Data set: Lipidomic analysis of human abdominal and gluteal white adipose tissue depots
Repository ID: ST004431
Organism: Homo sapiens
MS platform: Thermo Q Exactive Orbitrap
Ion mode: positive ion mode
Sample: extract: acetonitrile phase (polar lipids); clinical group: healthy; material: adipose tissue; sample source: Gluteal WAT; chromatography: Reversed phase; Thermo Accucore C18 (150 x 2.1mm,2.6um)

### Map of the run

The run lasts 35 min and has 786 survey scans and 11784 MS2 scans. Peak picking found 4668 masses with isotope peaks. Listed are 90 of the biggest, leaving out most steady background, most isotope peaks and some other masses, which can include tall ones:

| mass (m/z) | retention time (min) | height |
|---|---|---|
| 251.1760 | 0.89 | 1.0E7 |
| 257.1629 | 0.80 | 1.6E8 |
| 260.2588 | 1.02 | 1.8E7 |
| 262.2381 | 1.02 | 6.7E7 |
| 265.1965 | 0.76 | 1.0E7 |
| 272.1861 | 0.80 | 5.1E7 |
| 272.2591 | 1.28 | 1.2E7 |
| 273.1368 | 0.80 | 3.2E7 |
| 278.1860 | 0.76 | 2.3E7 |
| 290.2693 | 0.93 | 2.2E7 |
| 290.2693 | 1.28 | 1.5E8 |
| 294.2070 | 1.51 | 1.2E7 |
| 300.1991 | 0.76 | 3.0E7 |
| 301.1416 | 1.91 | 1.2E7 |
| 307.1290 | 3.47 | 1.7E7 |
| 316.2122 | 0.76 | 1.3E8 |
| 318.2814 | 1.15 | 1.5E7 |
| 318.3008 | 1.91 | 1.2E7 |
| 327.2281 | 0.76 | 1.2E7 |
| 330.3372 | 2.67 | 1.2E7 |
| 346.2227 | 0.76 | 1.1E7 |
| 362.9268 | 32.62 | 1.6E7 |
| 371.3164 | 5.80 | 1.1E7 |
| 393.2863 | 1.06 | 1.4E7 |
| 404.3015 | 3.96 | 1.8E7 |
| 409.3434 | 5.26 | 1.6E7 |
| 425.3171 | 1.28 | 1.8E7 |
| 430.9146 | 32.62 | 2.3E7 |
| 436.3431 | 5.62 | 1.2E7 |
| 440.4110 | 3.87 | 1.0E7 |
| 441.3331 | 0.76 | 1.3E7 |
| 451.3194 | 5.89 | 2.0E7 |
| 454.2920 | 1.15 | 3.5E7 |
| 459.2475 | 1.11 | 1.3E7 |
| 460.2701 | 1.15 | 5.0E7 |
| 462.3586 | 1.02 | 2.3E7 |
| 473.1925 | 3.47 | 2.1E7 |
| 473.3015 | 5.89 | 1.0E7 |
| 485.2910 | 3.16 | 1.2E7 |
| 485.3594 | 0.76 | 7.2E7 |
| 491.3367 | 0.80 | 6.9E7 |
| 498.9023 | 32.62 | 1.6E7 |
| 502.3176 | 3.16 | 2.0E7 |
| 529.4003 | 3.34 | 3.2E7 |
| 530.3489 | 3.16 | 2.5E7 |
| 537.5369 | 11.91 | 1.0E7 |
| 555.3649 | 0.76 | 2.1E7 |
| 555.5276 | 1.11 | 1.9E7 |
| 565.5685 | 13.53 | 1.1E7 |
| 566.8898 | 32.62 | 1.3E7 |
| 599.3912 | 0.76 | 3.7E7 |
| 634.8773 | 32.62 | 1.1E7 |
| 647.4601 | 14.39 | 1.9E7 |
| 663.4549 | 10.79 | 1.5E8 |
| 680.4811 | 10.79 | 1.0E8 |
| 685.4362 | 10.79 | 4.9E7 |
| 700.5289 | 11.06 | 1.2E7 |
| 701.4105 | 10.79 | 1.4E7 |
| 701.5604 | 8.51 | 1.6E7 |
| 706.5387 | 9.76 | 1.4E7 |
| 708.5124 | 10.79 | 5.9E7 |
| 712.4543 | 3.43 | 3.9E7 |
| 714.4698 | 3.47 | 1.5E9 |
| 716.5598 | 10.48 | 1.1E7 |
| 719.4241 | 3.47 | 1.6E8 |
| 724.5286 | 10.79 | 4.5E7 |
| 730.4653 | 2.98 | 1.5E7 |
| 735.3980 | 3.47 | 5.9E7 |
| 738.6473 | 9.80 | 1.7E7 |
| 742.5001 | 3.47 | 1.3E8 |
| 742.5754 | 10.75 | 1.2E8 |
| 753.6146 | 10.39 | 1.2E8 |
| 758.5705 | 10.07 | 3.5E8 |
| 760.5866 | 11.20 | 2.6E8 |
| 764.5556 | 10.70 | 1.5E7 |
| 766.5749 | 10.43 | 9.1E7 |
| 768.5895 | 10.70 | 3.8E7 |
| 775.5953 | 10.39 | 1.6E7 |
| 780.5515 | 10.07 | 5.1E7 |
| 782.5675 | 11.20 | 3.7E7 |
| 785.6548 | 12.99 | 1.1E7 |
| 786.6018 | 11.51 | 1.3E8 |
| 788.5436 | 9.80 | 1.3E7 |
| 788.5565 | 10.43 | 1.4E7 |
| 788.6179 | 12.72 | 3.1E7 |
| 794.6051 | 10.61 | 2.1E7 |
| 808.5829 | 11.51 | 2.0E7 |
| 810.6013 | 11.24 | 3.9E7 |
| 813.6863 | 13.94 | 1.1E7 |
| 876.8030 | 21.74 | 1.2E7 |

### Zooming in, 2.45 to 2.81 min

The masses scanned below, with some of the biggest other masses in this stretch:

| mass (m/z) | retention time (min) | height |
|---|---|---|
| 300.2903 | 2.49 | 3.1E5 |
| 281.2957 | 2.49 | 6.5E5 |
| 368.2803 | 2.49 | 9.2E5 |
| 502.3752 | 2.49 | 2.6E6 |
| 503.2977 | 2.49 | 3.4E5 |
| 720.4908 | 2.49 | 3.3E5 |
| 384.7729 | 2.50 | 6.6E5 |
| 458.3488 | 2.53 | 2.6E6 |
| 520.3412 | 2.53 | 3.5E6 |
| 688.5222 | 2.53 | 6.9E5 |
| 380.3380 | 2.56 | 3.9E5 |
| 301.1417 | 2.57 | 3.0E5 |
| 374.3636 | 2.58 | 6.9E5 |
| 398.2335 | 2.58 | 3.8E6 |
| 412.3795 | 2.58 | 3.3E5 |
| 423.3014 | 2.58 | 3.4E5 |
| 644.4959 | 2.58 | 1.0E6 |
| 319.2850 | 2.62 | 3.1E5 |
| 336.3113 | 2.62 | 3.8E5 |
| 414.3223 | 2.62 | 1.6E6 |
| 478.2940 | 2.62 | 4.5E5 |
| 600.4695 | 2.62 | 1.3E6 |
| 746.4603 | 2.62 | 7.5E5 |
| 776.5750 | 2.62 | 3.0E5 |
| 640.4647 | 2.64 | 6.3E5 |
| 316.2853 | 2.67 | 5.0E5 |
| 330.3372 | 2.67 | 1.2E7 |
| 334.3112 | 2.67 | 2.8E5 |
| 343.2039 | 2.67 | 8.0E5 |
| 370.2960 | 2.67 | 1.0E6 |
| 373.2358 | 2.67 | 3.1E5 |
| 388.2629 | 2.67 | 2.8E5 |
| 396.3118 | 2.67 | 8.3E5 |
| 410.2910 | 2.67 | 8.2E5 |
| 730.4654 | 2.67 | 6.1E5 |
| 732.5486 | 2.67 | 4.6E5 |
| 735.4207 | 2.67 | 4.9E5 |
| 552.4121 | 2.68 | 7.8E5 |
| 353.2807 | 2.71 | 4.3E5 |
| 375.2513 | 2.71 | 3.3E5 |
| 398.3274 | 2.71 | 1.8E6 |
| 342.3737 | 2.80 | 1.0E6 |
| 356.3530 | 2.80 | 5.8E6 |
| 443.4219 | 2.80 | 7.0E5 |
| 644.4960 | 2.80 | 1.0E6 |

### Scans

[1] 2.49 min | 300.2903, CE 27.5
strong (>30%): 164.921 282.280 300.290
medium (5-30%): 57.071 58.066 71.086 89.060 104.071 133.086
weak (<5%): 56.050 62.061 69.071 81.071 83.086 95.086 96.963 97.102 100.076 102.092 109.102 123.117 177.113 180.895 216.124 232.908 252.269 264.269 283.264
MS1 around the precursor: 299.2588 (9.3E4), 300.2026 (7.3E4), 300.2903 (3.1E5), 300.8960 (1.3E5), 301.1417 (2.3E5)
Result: Fragment formulas: 282.280 C18H36NO+, 104.071 C4H10NO2+, 57.071 C4H9+. Likely formula C18H37NO2 ([M+H]+, ion C18H38NO2+). Estimated probability 0.71.

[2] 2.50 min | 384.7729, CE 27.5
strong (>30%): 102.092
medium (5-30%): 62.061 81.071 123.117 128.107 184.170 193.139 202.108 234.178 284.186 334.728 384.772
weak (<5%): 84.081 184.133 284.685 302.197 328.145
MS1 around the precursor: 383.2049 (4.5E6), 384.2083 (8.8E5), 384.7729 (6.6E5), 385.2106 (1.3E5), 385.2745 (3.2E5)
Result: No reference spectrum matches. No confident formula. Low-mass fragments fit 128.107 C7H14NO+, 123.117 C9H15+, 102.092 C5H12NO+.

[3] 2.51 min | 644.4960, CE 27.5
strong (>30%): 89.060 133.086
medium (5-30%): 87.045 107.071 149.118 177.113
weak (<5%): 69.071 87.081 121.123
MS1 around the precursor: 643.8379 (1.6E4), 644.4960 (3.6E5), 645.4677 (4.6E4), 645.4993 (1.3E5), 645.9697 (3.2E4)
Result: Assigned ions: 133.086 C6H13O3+, 89.060 C4H9O2+. Tentatively CCCCCCCCCCCCOCCOCCOCCOCCOCCOCCOCCOCCOCCOCCO or a related isomer (C32H66O11, [M+NH4]+). Estimated probability 0.53. Class: Organooxygen compounds.

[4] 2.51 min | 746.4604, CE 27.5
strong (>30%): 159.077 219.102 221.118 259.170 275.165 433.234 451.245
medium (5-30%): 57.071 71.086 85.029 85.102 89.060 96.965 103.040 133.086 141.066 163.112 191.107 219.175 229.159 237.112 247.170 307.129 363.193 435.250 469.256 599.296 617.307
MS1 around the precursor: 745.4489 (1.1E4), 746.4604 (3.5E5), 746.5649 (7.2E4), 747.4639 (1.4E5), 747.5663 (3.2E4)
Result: Tentative composition C40H64N3O10+. Estimated probability 0.50.

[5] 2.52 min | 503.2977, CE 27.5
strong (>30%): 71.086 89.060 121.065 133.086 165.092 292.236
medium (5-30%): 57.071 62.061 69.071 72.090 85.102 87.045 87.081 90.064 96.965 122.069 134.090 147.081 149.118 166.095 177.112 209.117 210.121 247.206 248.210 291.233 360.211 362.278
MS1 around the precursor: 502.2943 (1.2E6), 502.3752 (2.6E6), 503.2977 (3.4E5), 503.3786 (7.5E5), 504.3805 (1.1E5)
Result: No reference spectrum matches. No confident formula. Low-mass fragments fit 165.092 C10H13O2+, 133.086 C6H13O3+, 121.065 C8H9O+, 89.060 C4H9O2+, 85.102 C6H13+. Possible markers: 133.086 (polyethylene glycol unit), 89.060 (polyethylene glycol unit). The spectrum may be mixed.

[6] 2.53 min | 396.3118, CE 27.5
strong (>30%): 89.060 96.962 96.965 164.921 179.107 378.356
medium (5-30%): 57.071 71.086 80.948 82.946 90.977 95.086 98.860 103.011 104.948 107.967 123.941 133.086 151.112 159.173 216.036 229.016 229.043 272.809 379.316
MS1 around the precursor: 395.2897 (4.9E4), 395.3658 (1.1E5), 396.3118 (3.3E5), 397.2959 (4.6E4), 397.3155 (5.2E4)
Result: Ion formula C23H42NO4+; adduct and structure open. Another ion of the same compound would help confirm this. Much of the strong signal is not assigned to this ion.

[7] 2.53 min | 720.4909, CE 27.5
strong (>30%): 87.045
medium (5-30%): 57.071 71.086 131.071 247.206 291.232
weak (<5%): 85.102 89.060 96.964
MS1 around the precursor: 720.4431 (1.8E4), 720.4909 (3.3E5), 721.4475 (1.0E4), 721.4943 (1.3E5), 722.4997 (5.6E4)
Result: Likely CCCCCCCCCc1ccc(OCCOCCOCCOCCOCCOCCOCCOCCOCCOCCOC(C)=O)cc1 (C37H66O12, [M+NH4]+). Estimated probability 0.74.
Candidates for C37H66O12 [M+NH4]+, with the chance of each:
  CCCCCCCCCc1ccc(OCCOCCOCCOCCOCCOCCOCCOCCOCCOCCOC(C)=O)cc1: 74%
  none of these: 26%

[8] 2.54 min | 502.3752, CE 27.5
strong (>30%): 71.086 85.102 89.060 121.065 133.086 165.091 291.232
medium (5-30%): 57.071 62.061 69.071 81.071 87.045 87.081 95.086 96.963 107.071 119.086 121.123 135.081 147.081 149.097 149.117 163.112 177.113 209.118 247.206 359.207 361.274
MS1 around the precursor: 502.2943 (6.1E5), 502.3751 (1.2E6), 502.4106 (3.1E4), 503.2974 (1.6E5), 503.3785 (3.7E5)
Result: Assigned product ions: 165.091 C10H13O2+, 121.065 C8H9O+, 85.102 C6H13+, 71.086 C5H11+. Likely formula C27H48O7 ([M+NH4]+, ion C27H52NO7+). Estimated probability 0.95. Class: Benzene and substituted derivatives.
Candidates for C27H48O7 [M+NH4]+, with the chance of each:
  CCCCCCC(C)(C)c1ccc(OCCOCCOCCOCCOCCOCCO)cc1: 21%
  CCCCCCCCCc1ccc(OCCOCCOCCOCCOCCOCCO)cc1: 14%
  none of these: 65%

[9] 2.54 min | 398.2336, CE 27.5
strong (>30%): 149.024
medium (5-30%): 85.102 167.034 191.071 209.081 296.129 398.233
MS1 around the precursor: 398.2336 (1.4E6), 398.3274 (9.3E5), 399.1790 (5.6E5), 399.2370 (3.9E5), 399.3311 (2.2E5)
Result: [M+H]+ of C24H31NO4; best candidate, uncertain: Diethylamino hydroxybenzoyl hexyl benzoate, CCCCCCOC(=O)c1ccccc1C(=O)c1ccc(N(CC)CC)cc1O. Estimated probability 0.62. Class: Benzene and substituted derivatives.
Candidates for C24H31NO4 [M+H]+, with the chance of each:
  Diethylamino hydroxybenzoyl hexyl benzoate, CCCCCCOC(=O)c1ccccc1C(=O)c1ccc(N(CC)CC)cc1O: 62%
  hexyl 2-[3-(diethylamino)-2-hydroxybenzoyl]benzoate, CCCCCCOC(=O)c1ccccc1C(=O)c1cccc(N(CC)CC)c1O: 4%
  none of these: 34%

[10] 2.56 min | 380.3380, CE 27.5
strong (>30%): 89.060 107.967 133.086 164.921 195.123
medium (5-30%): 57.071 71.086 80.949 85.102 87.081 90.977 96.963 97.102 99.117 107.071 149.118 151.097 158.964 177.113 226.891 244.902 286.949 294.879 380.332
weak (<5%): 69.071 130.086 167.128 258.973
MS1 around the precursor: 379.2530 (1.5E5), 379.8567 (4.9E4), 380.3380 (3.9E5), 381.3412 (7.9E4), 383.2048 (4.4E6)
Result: Tentatively 3,6,9,12-Tetraoxatetracosan-1-ol, CCCCCCCCCCCCOCCOCCOCCOCCO or a related isomer (C20H42O5, [M+NH4]+). Estimated probability 0.58. Class: Organooxygen compounds.

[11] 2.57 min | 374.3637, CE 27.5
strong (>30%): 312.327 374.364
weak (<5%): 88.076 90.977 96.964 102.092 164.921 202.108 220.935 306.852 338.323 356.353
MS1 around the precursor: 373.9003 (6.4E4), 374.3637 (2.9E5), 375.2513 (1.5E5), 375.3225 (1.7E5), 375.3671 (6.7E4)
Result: Fragment formulas: 356.353 C22H46NO2+, 312.327 C20H42NO+, 102.092 C5H12NO+, 88.076 C4H10NO+. Tentatively 2-[hexadecyl-[2-(2-hydroxyethoxy)ethyl]amino]ethanol, CCCCCCCCCCCCCCCCN(CCO)CCOCCO or a related isomer (C22H47NO3, [M+H]+). Estimated probability 0.51.

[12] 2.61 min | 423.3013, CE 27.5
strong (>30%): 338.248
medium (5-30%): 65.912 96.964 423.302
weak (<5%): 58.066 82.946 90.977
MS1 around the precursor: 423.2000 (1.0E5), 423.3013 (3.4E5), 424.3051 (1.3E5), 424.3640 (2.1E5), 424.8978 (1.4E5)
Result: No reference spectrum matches. Candidate ion formulas, none certain: C27H39N2O2+, score 0.26.

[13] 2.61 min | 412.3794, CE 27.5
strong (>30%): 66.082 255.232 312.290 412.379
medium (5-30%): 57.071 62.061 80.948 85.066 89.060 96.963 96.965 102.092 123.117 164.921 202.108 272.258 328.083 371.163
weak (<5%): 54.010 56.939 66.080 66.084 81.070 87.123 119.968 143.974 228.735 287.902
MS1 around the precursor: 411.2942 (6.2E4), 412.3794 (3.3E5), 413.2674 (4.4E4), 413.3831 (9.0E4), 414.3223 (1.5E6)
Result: Tentative composition C25H50NO3+. This spectrum alone may not be enough to confirm it. Estimated probability 0.82.
Candidates for C25H49NO3 [M+H]+, with the chance of each:
  CCCCCCCCCCCCCC(=O)OCCN1C(C)(C)CC(O)CC1(C)C (in silico): 14%
  none of these: 86%

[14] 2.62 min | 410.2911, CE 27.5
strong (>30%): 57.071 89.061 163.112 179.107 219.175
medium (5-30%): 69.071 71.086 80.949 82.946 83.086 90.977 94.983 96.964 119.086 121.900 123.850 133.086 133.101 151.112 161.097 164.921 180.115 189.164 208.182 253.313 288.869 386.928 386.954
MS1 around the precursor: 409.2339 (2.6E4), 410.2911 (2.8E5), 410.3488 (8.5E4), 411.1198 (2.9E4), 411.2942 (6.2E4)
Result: Tentative composition C23H40NO5+. Estimated probability 0.82.

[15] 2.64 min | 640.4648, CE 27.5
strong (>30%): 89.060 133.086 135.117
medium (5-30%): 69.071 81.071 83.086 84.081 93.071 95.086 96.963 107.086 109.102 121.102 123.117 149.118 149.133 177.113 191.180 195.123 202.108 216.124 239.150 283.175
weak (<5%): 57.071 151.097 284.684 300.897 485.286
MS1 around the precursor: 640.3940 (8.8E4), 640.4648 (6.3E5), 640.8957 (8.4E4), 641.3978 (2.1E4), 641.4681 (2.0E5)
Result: Tentative composition C32H66NO11+. This spectrum alone may not be enough to confirm it. Estimated probability 0.79.

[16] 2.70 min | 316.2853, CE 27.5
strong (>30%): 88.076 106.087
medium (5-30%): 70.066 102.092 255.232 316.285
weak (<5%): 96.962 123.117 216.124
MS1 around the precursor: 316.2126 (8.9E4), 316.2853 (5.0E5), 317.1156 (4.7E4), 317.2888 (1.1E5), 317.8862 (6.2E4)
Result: [M+H]+ of C18H37NO3; probably N,N-bis(2-hydroxyethyl)tetradecanamide, CCCCCCCCCCCCCC(=O)N(CCO)CCO or a near isomer. Estimated probability 0.72. Class: Fatty Acyls.

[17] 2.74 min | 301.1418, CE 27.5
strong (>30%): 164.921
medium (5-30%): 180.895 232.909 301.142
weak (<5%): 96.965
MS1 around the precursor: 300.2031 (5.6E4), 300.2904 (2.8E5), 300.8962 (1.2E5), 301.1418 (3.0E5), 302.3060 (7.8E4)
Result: Ion formula C16H22NaO4+; adduct and structure open. Another ion of the same compound would help confirm this. Much of the strong signal is not assigned to this ion.

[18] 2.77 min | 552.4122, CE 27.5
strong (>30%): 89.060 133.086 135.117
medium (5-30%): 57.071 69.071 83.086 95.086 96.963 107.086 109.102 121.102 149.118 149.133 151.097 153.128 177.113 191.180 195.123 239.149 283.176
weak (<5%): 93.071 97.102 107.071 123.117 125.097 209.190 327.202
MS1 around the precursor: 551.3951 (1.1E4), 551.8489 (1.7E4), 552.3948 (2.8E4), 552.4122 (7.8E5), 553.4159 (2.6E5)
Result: Tentative composition C28H58NO9+. Estimated probability 0.64.

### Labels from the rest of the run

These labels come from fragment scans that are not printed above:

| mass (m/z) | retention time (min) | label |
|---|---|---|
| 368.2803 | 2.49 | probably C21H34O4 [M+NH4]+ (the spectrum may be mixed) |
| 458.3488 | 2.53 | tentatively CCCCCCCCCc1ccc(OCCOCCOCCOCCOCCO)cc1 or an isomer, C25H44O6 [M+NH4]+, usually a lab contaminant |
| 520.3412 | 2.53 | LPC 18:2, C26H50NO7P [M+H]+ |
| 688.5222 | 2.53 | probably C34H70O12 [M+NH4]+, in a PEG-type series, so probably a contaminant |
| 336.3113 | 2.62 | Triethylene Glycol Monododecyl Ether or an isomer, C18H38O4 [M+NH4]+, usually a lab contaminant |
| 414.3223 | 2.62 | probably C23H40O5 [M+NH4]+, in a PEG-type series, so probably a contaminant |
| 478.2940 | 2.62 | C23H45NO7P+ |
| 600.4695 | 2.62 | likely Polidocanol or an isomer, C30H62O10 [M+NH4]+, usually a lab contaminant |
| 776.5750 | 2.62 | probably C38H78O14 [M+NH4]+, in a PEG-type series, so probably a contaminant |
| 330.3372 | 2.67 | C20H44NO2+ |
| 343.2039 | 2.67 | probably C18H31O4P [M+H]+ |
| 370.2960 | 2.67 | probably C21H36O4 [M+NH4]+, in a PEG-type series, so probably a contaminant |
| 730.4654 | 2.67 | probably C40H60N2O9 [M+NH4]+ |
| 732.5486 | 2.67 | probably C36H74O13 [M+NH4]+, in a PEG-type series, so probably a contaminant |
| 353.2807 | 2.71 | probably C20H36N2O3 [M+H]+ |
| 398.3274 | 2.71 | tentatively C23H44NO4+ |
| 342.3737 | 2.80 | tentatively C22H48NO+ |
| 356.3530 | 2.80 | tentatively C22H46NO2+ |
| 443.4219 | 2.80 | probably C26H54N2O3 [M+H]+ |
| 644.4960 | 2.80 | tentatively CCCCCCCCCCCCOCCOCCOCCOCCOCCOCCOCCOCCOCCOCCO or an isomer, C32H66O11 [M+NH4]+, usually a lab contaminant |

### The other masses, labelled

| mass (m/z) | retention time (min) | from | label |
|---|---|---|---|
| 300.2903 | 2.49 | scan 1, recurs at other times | probably C18H37NO2 [M+H]+ (perhaps background, or a peak's tail) |
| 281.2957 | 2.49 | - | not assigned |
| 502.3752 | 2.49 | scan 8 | probably C27H48O7 [M+NH4]+, in a PEG-type series, so probably a contaminant |
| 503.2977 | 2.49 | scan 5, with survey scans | probably an isotope peak of 502.2943 |
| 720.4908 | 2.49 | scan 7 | likely CCCCCCCCCc1ccc(OCCOCCOCCOCCOCCOCCOCCOCCOCCOCCOC(C)=O)cc1, C37H66O12 [M+NH4]+, usually a lab contaminant |
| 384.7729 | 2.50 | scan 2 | not assigned |
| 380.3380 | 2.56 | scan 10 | tentatively 3,6,9,12-Tetraoxatetracosan-1-ol or an isomer, C20H42O5 [M+NH4]+, usually a lab contaminant |
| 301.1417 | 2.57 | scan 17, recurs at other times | probably C16H22NaO4+ (the spectrum may be mixed) (perhaps background, or a peak's tail) |
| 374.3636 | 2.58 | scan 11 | tentatively 2-[hexadecyl-[2-(2-hydroxyethoxy)ethyl]amino]ethanol or an isomer, C22H47NO3 [M+H]+, usually a lab contaminant |
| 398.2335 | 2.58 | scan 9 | tentatively Diethylamino hydroxybenzoyl hexyl benzoate, C24H31NO4 [M+H]+ |
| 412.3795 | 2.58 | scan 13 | tentatively C25H50NO3+ |
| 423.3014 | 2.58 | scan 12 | not assigned |
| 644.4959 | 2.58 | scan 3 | tentatively CCCCCCCCCCCCOCCOCCOCCOCCOCCOCCOCCOCCOCCOCCO or an isomer, C32H66O11 [M+NH4]+, usually a lab contaminant |
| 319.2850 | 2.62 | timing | probably [M+H]+ of the molecule that gives 336.3113 (Triethylene Glycol Monododecyl Ether or an isomer), usually a lab contaminant |
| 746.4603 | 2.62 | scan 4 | tentatively C40H64N3O10+ |
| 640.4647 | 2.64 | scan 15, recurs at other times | tentatively C32H66NO11+ (perhaps background, or a peak's tail) |
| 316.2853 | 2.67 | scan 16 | likely N,N-bis(2-hydroxyethyl)tetradecanamide or an isomer, C18H37NO3 [M+H]+, usually a lab contaminant |
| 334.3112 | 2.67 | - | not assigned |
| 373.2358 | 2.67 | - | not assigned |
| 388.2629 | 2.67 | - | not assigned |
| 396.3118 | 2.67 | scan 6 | probably C23H42NO4+ (the spectrum may be mixed) |
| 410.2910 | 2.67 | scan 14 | tentatively C23H40NO5+ |
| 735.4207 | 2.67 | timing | probably [M+Na]+ of the molecule that gives 730.4654 (C40H60N2O9) |
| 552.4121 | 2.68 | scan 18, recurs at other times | tentatively C28H58NO9+ (perhaps background, or a peak's tail) |
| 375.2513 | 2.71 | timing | probably [M+Na]+ of the molecule that gives 370.2960 (C21H36O4), in a PEG-type series, so probably a contaminant |

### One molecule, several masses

- At 2.62 min, 2 masses probably come from one molecule, Triethylene Glycol Monododecyl Ether or an isomer (C18H38O4), usually a lab contaminant: 336.3113 [M+NH4]+ and 319.2850 [M+H]+.
- At 2.67 min, 2 masses probably come from one molecule, C21H36O4, in a PEG-type series, so probably a contaminant: 370.2960 [M+NH4]+ and 375.2513 [M+Na]+.
- At 2.67 min, 2 masses probably come from one molecule, C40H60N2O9: 730.4654 [M+NH4]+ and 735.4207 [M+Na]+.